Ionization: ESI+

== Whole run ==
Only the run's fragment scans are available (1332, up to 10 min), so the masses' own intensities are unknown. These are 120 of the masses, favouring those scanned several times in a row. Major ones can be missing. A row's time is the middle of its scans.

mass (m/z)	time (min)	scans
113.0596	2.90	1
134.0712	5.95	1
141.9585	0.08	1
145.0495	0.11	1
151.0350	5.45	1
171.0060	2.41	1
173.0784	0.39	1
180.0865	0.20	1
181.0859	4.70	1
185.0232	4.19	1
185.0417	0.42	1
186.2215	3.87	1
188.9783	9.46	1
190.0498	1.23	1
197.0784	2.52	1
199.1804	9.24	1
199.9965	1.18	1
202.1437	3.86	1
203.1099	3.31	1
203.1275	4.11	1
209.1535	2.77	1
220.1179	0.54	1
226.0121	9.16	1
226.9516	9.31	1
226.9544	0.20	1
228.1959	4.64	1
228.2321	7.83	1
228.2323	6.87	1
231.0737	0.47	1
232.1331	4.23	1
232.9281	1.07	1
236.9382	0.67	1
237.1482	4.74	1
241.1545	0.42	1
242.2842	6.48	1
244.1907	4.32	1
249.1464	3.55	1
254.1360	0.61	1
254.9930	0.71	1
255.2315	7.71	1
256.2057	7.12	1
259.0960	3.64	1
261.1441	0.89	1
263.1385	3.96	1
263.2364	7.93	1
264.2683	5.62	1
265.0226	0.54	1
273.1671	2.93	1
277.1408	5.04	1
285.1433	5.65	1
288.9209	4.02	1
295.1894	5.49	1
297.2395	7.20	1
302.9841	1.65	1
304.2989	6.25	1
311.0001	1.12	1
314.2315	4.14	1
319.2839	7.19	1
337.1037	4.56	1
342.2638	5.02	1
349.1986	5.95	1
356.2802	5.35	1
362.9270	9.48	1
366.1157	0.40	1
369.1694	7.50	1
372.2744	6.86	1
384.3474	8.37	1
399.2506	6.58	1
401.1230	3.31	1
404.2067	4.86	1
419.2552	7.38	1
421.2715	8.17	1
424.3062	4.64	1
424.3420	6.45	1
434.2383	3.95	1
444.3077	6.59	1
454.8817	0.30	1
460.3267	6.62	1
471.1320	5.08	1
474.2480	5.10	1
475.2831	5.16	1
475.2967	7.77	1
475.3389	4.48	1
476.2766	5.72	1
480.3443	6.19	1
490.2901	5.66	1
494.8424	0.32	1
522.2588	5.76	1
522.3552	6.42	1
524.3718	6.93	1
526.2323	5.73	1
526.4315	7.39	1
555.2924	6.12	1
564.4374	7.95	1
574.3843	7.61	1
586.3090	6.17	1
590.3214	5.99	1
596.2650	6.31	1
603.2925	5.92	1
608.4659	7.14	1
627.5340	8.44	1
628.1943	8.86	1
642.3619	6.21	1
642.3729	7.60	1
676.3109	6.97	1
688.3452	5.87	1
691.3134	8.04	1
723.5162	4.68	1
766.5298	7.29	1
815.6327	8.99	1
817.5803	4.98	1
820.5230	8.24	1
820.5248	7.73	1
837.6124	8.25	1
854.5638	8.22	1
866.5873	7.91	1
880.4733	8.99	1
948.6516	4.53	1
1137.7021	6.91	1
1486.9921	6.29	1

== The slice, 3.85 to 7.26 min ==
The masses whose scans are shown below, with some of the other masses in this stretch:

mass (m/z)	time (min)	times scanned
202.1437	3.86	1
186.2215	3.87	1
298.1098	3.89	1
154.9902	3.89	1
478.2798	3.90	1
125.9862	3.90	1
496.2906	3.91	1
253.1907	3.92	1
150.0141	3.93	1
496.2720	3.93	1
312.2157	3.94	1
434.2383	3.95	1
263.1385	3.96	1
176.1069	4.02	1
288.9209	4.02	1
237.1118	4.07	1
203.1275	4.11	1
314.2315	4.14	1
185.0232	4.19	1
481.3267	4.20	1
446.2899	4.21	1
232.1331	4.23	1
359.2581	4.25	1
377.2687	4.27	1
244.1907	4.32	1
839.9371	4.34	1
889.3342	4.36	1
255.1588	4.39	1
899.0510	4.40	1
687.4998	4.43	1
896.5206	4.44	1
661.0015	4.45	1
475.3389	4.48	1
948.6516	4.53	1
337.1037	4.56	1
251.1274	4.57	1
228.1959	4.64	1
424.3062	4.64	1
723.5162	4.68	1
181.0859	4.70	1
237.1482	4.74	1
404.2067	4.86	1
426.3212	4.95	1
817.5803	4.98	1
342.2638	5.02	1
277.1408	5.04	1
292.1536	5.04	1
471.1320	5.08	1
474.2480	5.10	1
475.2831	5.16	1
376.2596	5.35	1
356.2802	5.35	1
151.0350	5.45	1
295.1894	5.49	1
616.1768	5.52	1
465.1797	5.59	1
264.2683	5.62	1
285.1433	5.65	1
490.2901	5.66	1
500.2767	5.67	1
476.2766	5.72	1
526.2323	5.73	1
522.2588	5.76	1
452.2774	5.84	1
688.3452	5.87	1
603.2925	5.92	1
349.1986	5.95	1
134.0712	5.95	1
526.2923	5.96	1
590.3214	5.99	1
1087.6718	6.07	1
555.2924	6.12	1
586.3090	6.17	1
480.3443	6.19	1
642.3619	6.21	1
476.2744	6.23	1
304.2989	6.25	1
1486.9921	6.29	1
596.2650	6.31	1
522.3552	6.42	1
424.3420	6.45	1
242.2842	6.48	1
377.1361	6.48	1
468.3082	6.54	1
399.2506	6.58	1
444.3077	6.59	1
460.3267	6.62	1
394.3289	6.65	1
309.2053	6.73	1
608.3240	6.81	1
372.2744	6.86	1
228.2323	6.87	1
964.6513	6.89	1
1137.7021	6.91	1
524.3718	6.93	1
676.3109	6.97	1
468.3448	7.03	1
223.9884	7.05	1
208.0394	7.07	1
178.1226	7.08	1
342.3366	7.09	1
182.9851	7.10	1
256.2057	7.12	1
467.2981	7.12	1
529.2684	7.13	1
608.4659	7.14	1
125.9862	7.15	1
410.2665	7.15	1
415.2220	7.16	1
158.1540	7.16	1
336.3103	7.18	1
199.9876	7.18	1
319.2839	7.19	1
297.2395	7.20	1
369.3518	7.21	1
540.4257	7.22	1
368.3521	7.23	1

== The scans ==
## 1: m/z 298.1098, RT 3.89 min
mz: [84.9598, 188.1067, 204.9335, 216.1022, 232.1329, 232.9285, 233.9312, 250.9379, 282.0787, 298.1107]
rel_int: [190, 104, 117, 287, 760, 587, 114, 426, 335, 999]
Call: Reads as calcium adduct ion (CaC8H24N3O4S+).

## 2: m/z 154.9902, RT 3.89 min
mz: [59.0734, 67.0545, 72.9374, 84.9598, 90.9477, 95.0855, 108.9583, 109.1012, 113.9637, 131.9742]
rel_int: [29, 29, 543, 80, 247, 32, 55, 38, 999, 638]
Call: Likely inorganic or metal-containing ion.

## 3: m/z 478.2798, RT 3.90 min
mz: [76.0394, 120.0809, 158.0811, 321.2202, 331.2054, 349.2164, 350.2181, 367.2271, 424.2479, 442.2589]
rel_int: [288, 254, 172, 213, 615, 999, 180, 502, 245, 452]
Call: Likely formula C26H39NO7 ([M+H]+, ion C26H40NO7+).
Peaks:
442.2589 C26H36NO5+
424.2479 C26H34NO4+
367.2271 C24H31O3+
349.2164 C24H29O2+
331.2054 C24H27O+
321.2202 C23H29O+
158.0811 C7H12NO3+
120.0809 C8H10N+
76.0394 C2H6NO2+

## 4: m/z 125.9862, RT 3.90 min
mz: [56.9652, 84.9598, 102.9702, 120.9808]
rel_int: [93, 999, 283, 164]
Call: Reads as calcium adduct ion (CaC3H4NO2+).

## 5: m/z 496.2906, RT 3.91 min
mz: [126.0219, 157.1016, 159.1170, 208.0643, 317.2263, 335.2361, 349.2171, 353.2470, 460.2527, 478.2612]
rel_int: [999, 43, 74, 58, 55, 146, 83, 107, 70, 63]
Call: The ion is C26H42NO8+. Another ion of the same compound would help confirm this. Some main peaks are unassigned, so the spectrum may be mixed.

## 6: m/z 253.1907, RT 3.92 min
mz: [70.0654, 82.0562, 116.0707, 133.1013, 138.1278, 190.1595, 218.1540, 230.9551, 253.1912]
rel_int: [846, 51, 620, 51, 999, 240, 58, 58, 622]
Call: Ion formula probably C14H25N2O2+. Class: Carboxylic acids and derivatives.
Peaks:
253.1912 C14H25N2O2+ (precursor)
218.1540 C14H20NO+
190.1595 C13H20N+
138.1278 C9H16N+
133.1013 C10H13+
116.0707 C5H10NO2+
70.0654 C4H8N+

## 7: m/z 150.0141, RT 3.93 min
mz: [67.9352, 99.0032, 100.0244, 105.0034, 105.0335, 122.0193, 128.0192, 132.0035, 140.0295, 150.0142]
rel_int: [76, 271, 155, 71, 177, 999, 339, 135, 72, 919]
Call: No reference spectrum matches. No confident formula. Neutral losses: H2O to 132.0035, CO to 122.0193.

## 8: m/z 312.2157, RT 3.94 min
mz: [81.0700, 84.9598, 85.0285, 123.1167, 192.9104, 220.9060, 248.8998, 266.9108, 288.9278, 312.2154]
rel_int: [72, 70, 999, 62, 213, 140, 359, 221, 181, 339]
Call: Ion formula probably C17H30NO4+.

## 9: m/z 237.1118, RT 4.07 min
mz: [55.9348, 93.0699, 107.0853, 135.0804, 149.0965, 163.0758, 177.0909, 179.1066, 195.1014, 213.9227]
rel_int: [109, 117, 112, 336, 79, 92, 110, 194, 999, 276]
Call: The ion is C13H17O4+.
Peaks:
195.1014 C11H15O3+
179.1066 C11H15O2+
177.0909 C11H13O2+
163.0758 C10H11O2+
149.0965 C10H13O+
135.0804 C9H11O+
107.0853 C8H11+
93.0699 C7H9+

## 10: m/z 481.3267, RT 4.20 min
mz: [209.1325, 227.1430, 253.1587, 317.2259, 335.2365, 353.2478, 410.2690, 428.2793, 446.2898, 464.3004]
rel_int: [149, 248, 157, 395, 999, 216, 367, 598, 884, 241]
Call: [M+NH4]+ of C26H41NO6; best candidate, uncertain: 7-oxo-glycodeoxycholate, CC(CCC(=O)NCC(=O)O)C1CCC2C3C(=O)CC4CC(O)CCC4(C)C3CC(O)C12C. Class: Steroids and steroid derivatives.
Peaks:
464.3004 C26H42NO6+
446.2898 C26H40NO5+
428.2793 C26H38NO4+
410.2690 C26H36NO3+
353.2478 C24H33O2+
335.2365 C24H31O+
317.2259 C24H29+
253.1587 C18H21O+
227.1430 C16H19O+
209.1325 C16H17+
Candidates for C26H41NO6 [M+NH4]+, with the chance of each:
7-oxo-glycodeoxycholate, CC(CCC(=O)NCC(=O)O)C1CCC2C3C(=O)CC4CC(O)CCC4(C)C3CC(O)C12C, p=0.61
something else, p=0.39

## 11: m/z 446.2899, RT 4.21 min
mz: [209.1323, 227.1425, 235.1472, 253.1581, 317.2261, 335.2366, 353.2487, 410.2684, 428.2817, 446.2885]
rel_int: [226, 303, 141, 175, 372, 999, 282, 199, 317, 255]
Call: Elutes with scan 10, and together they fit one molecule, C26H41NO6, as [M+NH4]+ there and [M+H-H2O]+ here. That would make the ion C26H40NO5+.
Peaks:
446.2885 C26H40NO5+ (precursor)
410.2684 C26H36NO3+
353.2487 C24H33O2+
335.2366 C24H31O+
317.2261 C24H29+
253.1581 C18H21O+
235.1472 C18H19+
227.1425 C16H19O+
209.1323 C16H17+

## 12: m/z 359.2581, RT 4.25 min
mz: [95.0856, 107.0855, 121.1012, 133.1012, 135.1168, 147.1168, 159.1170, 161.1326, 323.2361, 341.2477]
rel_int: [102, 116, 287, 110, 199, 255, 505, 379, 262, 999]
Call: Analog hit: Muricholic acid | CC(CCC(=O)O)C1CCC2C3C(O)C(O)C4CC(O)CCC4(C)C3CCC12C | [M+H-2H2O]+ | delta -14.0157 | -CH2. (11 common, 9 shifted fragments) That gives C23H35O3+. Treat the relationship as a lead only.
Peaks:
341.2477 C23H33O2+
323.2361 C23H31O+
161.1326 C12H17+
159.1170 C12H15+
147.1168 C11H15+
135.1168 C10H15+
133.1012 C10H13+
121.1012 C9H13+
107.0855 C8H11+
95.0856 C7H11+

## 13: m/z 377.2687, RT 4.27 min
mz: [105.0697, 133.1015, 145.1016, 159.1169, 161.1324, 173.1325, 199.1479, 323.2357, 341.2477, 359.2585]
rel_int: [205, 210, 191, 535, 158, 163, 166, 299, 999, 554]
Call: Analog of Digitoxigenin (CC12CCC(O)CC1CCC1C2CCC2(C)C(C3=CC(=O)OC3)CCC12O); mass difference +2.0157, +H2. (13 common, 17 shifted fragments) That gives C23H36O4 ([M+H]+). Probably two more hydrogens (a reduced form); the site is not known. The link is tentative.
Peaks:
359.2585 C23H35O3+
341.2477 C23H33O2+
199.1479 C15H19+
173.1325 C13H17+
161.1324 C12H17+
159.1169 C12H15+
145.1016 C11H13+
133.1015 C10H13+
105.0697 C8H9+

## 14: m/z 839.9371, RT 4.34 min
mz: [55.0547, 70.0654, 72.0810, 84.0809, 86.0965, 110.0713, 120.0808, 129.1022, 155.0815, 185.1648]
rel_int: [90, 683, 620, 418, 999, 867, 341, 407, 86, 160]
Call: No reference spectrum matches. No confident formula. Fragments with one fitting formula: 155.0815 C7H11N2O2+, 129.1022 C6H13N2O+, 120.0808 C8H10N+, 110.0713 C5H8N3+, 86.0965 C5H12N+, 84.0809 C5H10N+, 72.0810 C4H10N+, 70.0654 C4H8N+, 55.0547 C4H7+.

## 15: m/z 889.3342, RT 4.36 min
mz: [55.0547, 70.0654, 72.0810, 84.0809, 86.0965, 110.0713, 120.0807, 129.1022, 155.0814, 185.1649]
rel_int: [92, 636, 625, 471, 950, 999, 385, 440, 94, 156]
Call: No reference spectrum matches. No confident formula. Fragments with one fitting formula: 155.0814 C7H11N2O2+, 129.1022 C6H13N2O+, 120.0807 C8H10N+, 110.0713 C5H8N3+, 86.0965 C5H12N+, 84.0809 C5H10N+, 72.0810 C4H10N+, 70.0654 C4H8N+, 55.0547 C4H7+.

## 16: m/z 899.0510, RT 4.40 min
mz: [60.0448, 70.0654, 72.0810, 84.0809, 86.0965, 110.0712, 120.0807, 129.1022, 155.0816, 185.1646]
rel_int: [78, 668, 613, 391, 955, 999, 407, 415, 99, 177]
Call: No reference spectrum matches. No confident formula. Fragments with one fitting formula: 155.0816 C7H11N2O2+, 129.1022 C6H13N2O+, 120.0807 C8H10N+, 110.0712 C5H8N3+, 86.0965 C5H12N+, 84.0809 C5H10N+, 72.0810 C4H10N+, 70.0654 C4H8N+, 60.0448 C2H6NO+.

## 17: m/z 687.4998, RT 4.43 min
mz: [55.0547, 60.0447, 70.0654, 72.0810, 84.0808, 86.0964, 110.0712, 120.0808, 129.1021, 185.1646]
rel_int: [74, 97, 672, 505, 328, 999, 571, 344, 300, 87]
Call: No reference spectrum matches. No confident formula. Fragments with one fitting formula: 129.1021 C6H13N2O+, 120.0808 C8H10N+, 110.0712 C5H8N3+, 86.0964 C5H12N+, 84.0808 C5H10N+, 72.0810 C4H10N+, 70.0654 C4H8N+, 60.0447 C2H6NO+, 55.0547 C4H7+.

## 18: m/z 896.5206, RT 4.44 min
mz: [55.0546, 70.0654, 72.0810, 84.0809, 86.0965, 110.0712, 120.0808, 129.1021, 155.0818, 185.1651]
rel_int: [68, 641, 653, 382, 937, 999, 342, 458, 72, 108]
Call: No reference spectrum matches. No confident formula. Fragments with one fitting formula: 155.0818 C7H11N2O2+, 129.1021 C6H13N2O+, 120.0808 C8H10N+, 110.0712 C5H8N3+, 86.0965 C5H12N+, 84.0809 C5H10N+, 72.0810 C4H10N+, 70.0654 C4H8N+, 55.0546 C4H7+.

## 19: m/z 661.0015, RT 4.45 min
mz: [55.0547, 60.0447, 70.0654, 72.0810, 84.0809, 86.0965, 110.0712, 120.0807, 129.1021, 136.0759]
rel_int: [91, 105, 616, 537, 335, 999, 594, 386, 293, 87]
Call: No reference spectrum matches. No confident formula. Fragments with one fitting formula: 136.0759 C8H10NO+, 129.1021 C6H13N2O+, 120.0807 C8H10N+, 110.0712 C5H8N3+, 86.0965 C5H12N+, 84.0809 C5H10N+, 72.0810 C4H10N+, 70.0654 C4H8N+, 60.0447 C2H6NO+, 55.0547 C4H7+.

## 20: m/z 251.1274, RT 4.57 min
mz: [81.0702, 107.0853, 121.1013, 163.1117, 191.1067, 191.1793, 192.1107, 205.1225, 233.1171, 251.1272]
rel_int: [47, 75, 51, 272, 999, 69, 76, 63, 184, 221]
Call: Likely formula C14H18O4 ([M+H]+, ion C14H19O4+).
Peaks:
251.1272 C14H19O4+ (precursor)
233.1171 C14H17O3+
205.1225 C13H17O2+
191.1067 C12H15O2+
163.1117 C11H15O+
121.1013 C9H13+
107.0853 C8H11+
81.0702 C6H9+

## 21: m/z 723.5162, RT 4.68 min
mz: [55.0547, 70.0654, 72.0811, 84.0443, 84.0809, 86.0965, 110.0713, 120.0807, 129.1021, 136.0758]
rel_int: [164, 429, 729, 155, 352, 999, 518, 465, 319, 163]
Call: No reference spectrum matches. Tentative formulas, best first: C41H67N6O5+ 0.10. Fragments with one fitting formula: 136.0758 C8H10NO+, 129.1021 C6H13N2O+, 120.0807 C8H10N+, 110.0713 C5H8N3+, 86.0965 C5H12N+, 84.0809 C5H10N+, 84.0443 C4H6NO+, 72.0811 C4H10N+, 70.0654 C4H8N+, 55.0547 C4H7+.

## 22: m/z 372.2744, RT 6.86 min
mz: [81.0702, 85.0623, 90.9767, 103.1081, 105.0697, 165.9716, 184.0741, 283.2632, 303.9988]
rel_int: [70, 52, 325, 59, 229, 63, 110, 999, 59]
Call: The ion is C20H38NO5+.
Peaks:
283.2632 C18H35O2+
105.0697 C8H9+
81.0702 C6H9+
Candidates for C20H34O5 [M+NH4]+, with the chance of each:
PGD1, CCCCCC(O)C=CC1C(=O)CC(O)C1CCCCCCC(=O)O, p=0.18
something else, p=0.82

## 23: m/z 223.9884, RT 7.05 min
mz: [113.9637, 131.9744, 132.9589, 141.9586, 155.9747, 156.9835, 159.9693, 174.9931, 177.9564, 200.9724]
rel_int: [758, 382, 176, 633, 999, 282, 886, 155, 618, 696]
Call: Likely inorganic or metal-containing ion.

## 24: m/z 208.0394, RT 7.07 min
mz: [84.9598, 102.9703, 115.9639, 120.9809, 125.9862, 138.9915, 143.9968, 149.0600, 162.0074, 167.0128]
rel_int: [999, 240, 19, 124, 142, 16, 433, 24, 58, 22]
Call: Reads as calcium adduct ion (CaC7H10N3O2+).

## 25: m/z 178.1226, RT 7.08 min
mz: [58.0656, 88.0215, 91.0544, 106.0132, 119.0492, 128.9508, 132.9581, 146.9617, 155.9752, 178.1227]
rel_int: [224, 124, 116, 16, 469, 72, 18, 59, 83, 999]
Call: Likely formula C11H16NO ([M]+, ion C11H16NO+). A better scan would help confirm this.
Peaks:
178.1227 C11H16NO+ (precursor)
119.0492 C8H7O+
91.0544 C7H7+
58.0656 C3H8N+
Candidates for C11H16NO [M]+, with the chance of each:
(2-formylphenyl)methyl-trimethylazanium, C[N+](C)(C)Cc1ccccc1C=O, p=0.31
trimethyl(phenacyl)azanium, C[N+](C)(C)CC(=O)c1ccccc1, p=0.12
(3-formylphenyl)methyl-trimethylazanium, C[N+](C)(C)Cc1cccc(C=O)c1, p=0.11
(4-formylphenyl)methyl-trimethylazanium, C[N+](C)(C)Cc1ccc(C=O)cc1, p=0.09
something else, p=0.37

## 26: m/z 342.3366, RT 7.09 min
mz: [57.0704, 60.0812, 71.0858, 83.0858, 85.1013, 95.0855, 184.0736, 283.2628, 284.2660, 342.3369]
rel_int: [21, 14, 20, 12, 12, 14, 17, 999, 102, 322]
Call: [M]+ of C21H44NO2; a weak lead is hexadecanoylcholine, CCCCCCCCCCCCCCCC(=O)OCC[N+](C)(C)C or something close to it. Class: Organonitrogen compounds.
Peaks:
342.3369 C21H44NO2+ (precursor)
283.2628 C18H35O2+

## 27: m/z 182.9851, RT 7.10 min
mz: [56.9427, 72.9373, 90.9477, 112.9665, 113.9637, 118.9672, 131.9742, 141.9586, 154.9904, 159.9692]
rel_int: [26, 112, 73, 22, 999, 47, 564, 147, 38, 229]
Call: Likely inorganic or metal-containing ion.

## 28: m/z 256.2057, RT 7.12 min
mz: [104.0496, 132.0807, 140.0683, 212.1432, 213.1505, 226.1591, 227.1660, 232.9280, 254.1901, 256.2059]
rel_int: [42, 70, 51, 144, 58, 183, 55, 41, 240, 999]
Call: Ion formula probably C18H26N+.
Peaks:
256.2059 C18H26N+ (precursor)
227.1660 C16H21N+•
226.1591 C16H20N+
213.1505 C15H19N+•
212.1432 C15H18N+
132.0807 C9H10N+
104.0496 C7H6N+

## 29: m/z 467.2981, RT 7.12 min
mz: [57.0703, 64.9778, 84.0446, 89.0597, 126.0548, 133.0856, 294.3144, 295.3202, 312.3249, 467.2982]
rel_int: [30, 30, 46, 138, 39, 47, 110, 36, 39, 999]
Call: Ion formula probably C24H44NaO7+. Another ion of the same compound would help confirm this.

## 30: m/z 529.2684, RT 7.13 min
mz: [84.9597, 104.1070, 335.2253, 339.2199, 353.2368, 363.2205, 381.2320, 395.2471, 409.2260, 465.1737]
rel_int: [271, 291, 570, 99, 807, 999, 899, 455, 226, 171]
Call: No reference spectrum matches. No confident formula. Neutral losses: C6H8O6 to 353.2368. Fragments with one fitting formula: 104.1070 C5H14NO+.

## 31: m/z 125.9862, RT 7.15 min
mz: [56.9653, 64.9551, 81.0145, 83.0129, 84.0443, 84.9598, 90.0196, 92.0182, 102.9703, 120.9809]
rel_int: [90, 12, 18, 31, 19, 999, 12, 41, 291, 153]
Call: Reads as calcium adduct ion (CaC3H4NO2+).

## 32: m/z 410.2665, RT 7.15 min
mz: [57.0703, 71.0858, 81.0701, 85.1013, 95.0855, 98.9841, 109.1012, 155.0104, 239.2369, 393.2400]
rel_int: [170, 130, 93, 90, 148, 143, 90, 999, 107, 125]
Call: [M+NH4]+ of C19H37O6P; probably CPA(16:0/0:0), CCCCCCCCCCCCCCCC(=O)OCC1COP(=O)(O)O1 or a near isomer. Class: Glycerophospholipids.
Peaks:
393.2400 C19H38O6P+
239.2369 C16H31O+
155.0104 C3H8O5P+
109.1012 C8H13+
98.9841 H4O4P+
95.0855 C7H11+
85.1013 C6H13+
81.0701 C6H9+
71.0858 C5H11+
57.0703 C4H9+

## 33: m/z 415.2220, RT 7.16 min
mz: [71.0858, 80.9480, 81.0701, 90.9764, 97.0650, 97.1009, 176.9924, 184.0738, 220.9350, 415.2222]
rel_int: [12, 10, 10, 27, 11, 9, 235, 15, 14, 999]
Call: Appears at about the same time as scan 32, and together they fit one molecule, C19H37O6P, as [M+NH4]+ there and [M+Na]+ here. [M+Na]+ of C19H37O6P; a weak lead is CPA(16:0/0:0), CCCCCCCCCCCCCCCC(=O)OCC1COP(=O)(O)O1 or something close to it.
Peaks:
415.2222 C19H37NaO6P+ (precursor)
176.9924 C3H7NaO5P+
97.0650 C6H9O+
81.0701 C6H9+
71.0858 C5H11+

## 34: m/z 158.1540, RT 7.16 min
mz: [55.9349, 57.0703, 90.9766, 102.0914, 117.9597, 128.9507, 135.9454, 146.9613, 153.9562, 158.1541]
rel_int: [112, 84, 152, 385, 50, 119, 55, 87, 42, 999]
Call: Likely formula C9H19NO ([M+H]+, ion C9H20NO+).

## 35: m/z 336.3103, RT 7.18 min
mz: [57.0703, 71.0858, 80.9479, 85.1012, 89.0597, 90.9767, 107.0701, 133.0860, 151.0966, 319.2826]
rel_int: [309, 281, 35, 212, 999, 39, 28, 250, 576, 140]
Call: [M+NH4]+ of C18H38O4; a weak lead is Triethylene Glycol Monododecyl Ether, CCCCCCCCCCCCOCCOCCOCCO or something close to it. Class: Organooxygen compounds.
Peaks:
151.0966 C6H15O4+
85.1012 C6H13+
71.0858 C5H11+
57.0703 C4H9+

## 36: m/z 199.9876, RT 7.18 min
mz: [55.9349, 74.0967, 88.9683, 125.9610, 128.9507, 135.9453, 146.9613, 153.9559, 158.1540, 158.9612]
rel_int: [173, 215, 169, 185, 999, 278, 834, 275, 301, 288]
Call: Likely inorganic or metal-containing ion.

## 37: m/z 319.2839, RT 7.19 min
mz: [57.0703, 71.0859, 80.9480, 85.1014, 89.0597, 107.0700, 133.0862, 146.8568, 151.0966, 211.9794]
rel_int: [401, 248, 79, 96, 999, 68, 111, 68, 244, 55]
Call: Elutes with scan 35, and together they fit one molecule, C18H38O4, as [M+NH4]+ there and [M+H]+ here. Triethylene Glycol Monododecyl Ether, C18H38O4, [M+H]+, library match (level 2). SMILES C(CCCCCCCCCCC)OCCOCCOCCO Chain isomers are possible.
Peaks:
151.0966 C6H15O4+
107.0700 C4H11O3+
85.1014 C6H13+
71.0859 C5H11+
57.0703 C4H9+

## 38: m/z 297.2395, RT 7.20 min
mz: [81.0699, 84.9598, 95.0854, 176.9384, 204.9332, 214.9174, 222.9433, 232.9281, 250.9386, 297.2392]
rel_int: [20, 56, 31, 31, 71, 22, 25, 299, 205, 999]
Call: Likely inorganic or metal-containing ion.

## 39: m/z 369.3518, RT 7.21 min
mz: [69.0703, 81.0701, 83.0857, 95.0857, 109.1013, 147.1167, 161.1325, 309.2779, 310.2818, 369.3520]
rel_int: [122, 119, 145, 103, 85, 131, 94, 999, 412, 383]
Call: The ion is C27H45+. Some main peaks are unassigned, so the spectrum may be mixed.

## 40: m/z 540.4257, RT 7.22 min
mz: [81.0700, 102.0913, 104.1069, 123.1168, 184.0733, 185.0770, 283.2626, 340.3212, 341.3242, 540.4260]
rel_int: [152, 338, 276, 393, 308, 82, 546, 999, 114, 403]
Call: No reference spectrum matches. Tentative formulas, best first: C31H58NO6+ 0.84. Assuming C31H58NO6+: fragments: 340.3212 C21H42NO2+, 283.2626 C18H35O2+, 123.1168 C9H15+, 81.0700 C6H9+.

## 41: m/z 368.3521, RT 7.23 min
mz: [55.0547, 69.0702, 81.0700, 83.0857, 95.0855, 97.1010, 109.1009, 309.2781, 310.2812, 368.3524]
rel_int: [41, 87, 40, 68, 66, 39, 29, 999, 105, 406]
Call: A weak lead: FA 18:1 ester of choline, C23H46NO2, [M]+.
Peaks:
368.3524 C23H46NO2+ (precursor)
309.2781 C20H37O2+
95.0855 C7H11+
83.0857 C6H11+
69.0702 C5H9+
55.0547 C4H7+

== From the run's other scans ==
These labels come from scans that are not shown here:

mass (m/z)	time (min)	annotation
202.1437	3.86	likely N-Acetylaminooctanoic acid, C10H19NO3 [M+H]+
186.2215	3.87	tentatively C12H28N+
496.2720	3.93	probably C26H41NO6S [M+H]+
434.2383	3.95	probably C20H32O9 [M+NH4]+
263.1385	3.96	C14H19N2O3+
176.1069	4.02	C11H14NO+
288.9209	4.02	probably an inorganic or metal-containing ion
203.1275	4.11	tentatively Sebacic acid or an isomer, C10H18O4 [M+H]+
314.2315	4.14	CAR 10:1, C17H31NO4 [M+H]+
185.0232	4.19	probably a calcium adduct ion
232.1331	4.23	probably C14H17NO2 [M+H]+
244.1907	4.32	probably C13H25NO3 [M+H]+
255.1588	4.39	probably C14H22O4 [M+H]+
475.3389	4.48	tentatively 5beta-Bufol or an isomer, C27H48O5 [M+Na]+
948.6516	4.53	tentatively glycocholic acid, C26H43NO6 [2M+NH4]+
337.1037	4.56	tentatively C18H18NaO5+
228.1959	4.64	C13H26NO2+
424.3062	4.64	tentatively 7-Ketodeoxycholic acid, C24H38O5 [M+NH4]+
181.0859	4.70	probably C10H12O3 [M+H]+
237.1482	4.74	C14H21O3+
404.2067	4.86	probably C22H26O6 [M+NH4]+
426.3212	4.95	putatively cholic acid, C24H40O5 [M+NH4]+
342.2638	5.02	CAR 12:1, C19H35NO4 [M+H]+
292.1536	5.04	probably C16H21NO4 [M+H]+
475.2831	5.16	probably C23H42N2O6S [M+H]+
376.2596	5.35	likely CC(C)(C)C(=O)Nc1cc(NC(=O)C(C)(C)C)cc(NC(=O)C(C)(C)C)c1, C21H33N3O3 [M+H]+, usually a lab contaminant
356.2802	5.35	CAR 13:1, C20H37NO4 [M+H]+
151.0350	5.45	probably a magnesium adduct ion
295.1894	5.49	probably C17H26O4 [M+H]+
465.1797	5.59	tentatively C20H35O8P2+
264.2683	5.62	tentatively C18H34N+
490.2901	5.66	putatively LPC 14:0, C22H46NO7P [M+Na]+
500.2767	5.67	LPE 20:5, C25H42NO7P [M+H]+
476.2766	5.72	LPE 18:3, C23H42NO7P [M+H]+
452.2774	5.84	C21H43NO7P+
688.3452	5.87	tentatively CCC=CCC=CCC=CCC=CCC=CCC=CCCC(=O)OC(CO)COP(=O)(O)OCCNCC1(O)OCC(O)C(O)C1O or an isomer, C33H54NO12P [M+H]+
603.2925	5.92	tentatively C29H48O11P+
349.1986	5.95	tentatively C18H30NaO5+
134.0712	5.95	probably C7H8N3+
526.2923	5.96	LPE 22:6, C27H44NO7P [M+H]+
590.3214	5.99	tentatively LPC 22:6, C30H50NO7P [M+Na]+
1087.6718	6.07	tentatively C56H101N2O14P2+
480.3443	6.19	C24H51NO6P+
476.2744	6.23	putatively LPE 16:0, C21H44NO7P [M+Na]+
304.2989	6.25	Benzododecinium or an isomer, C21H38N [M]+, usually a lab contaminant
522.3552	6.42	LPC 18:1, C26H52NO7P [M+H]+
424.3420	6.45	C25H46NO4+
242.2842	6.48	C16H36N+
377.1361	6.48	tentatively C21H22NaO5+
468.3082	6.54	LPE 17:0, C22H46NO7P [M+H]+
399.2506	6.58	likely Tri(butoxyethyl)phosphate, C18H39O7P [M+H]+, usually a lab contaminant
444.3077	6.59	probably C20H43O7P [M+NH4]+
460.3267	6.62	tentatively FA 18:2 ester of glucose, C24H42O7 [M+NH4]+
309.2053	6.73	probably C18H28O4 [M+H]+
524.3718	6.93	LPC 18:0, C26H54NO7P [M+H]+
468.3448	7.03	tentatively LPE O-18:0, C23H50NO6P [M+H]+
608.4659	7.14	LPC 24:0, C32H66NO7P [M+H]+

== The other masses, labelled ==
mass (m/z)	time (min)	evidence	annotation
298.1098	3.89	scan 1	probably a calcium adduct ion
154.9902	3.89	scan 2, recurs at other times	probably an inorganic or metal-containing ion (perhaps background, or a peak's tail)
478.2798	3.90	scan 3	probably C26H39NO7 [M+H]+
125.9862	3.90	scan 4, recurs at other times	probably a calcium adduct ion (perhaps background, or a peak's tail)
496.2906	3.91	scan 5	probably C26H42NO8+ (the spectrum may be mixed)
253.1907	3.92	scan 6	tentatively C14H25N2O2+
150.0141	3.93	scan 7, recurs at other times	no label (perhaps background, or a peak's tail)
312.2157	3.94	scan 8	tentatively C17H30NO4+
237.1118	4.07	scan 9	C13H17O4+
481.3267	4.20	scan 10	tentatively 7-oxo-glycodeoxycholate, C26H41NO6 [M+NH4]+
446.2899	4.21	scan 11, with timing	probably [M+H-H2O]+ of the molecule that gives 481.3267 (tentatively 7-oxo-glycodeoxycholate)
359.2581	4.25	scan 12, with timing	probably [M+H-H2O]+ of the molecule that gives 377.2687 (C23H36O4)
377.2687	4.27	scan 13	probably C23H36O4 [M+H]+
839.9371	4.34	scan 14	no label
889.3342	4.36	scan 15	no label
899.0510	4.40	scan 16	no label
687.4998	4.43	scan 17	no label
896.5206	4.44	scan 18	no label
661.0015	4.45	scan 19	no label
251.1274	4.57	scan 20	probably C14H18O4 [M+H]+
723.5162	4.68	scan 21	no label
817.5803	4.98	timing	probably [2M+H]+ of the molecule that gives 426.3212 (putatively cholic acid)
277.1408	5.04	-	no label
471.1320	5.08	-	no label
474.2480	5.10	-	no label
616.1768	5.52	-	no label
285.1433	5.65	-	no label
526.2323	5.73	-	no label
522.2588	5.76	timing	probably [M+Na]+ of the molecule that gives 500.2767 (LPE 20:5)
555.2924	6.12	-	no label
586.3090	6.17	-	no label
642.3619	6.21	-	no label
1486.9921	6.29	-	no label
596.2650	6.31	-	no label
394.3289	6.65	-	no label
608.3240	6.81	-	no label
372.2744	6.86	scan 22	C20H38NO5+
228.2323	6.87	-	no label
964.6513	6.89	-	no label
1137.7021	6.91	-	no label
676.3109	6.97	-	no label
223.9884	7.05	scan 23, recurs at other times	probably an inorganic or metal-containing ion (perhaps background, or a peak's tail)
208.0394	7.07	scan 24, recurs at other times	probably a calcium adduct ion (perhaps background, or a peak's tail)
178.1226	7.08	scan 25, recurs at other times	probably C11H16NO [M]+ (perhaps background, or a peak's tail)
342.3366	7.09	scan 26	tentatively hexadecanoylcholine or an isomer, C21H44NO2 [M]+
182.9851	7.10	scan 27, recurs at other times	probably an inorganic or metal-containing ion (perhaps background, or a peak's tail)
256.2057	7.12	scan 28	tentatively C18H26N+
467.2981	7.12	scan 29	tentatively C24H44NaO7+
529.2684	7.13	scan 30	no label
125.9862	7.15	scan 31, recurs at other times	probably a calcium adduct ion (perhaps background, or a peak's tail)
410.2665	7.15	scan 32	likely CPA(16:0/0:0) or an isomer, C19H37O6P [M+NH4]+
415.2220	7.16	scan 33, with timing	probably [M+Na]+ of the molecule that gives 410.2665 (likely CPA(16:0/0:0) or an isomer)
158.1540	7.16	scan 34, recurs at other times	probably C9H19NO [M+H]+ (perhaps background, or a peak's tail)
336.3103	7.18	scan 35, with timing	probably [M+NH4]+ of the molecule that gives 319.2839 (putatively Triethylene Glycol Monododecyl Ether or an isomer), usually a lab contaminant
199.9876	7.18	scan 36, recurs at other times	probably an inorganic or metal-containing ion (perhaps background, or a peak's tail)
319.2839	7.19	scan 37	putatively Triethylene Glycol Monododecyl Ether or an isomer, C18H38O4 [M+H]+, usually a lab contaminant
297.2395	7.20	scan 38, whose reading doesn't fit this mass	no label
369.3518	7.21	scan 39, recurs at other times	probably C27H45+ (the spectrum may be mixed) (perhaps background, or a peak's tail)
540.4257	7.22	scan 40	no label
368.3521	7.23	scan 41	tentatively FA 18:1 ester of choline, C23H46NO2 [M]+

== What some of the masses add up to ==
- At 4.20 min, 2 masses probably come from one molecule, tentatively 7-oxo-glycodeoxycholate (C26H41NO6): 481.3267 [M+NH4]+ and 446.2899 [M+H-H2O]+.
- At 4.27 min, 2 masses probably come from one molecule, C23H36O4: 377.2687 [M+H]+ and 359.2581 [M+H-H2O]+.
- At 4.95 min, 2 masses probably come from one molecule, putatively cholic acid (C24H40O5): 426.3212 [M+NH4]+ and 817.5803 [2M+H]+.
- At 5.67 min, 2 masses probably come from one molecule, LPE 20:5 (C25H42NO7P): 500.2767 [M+H]+ and 522.2588 [M+Na]+.
- At 7.15 min, 2 masses probably come from one molecule, likely CPA(16:0/0:0) or an isomer (C19H37O6P): 410.2665 [M+NH4]+ and 415.2220 [M+Na]+.
- At 7.19 min, 2 masses probably come from one molecule, putatively Triethylene Glycol Monododecyl Ether or an isomer (C18H38O4), usually a lab contaminant: 319.2839 [M+H]+ and 336.3103 [M+NH4]+.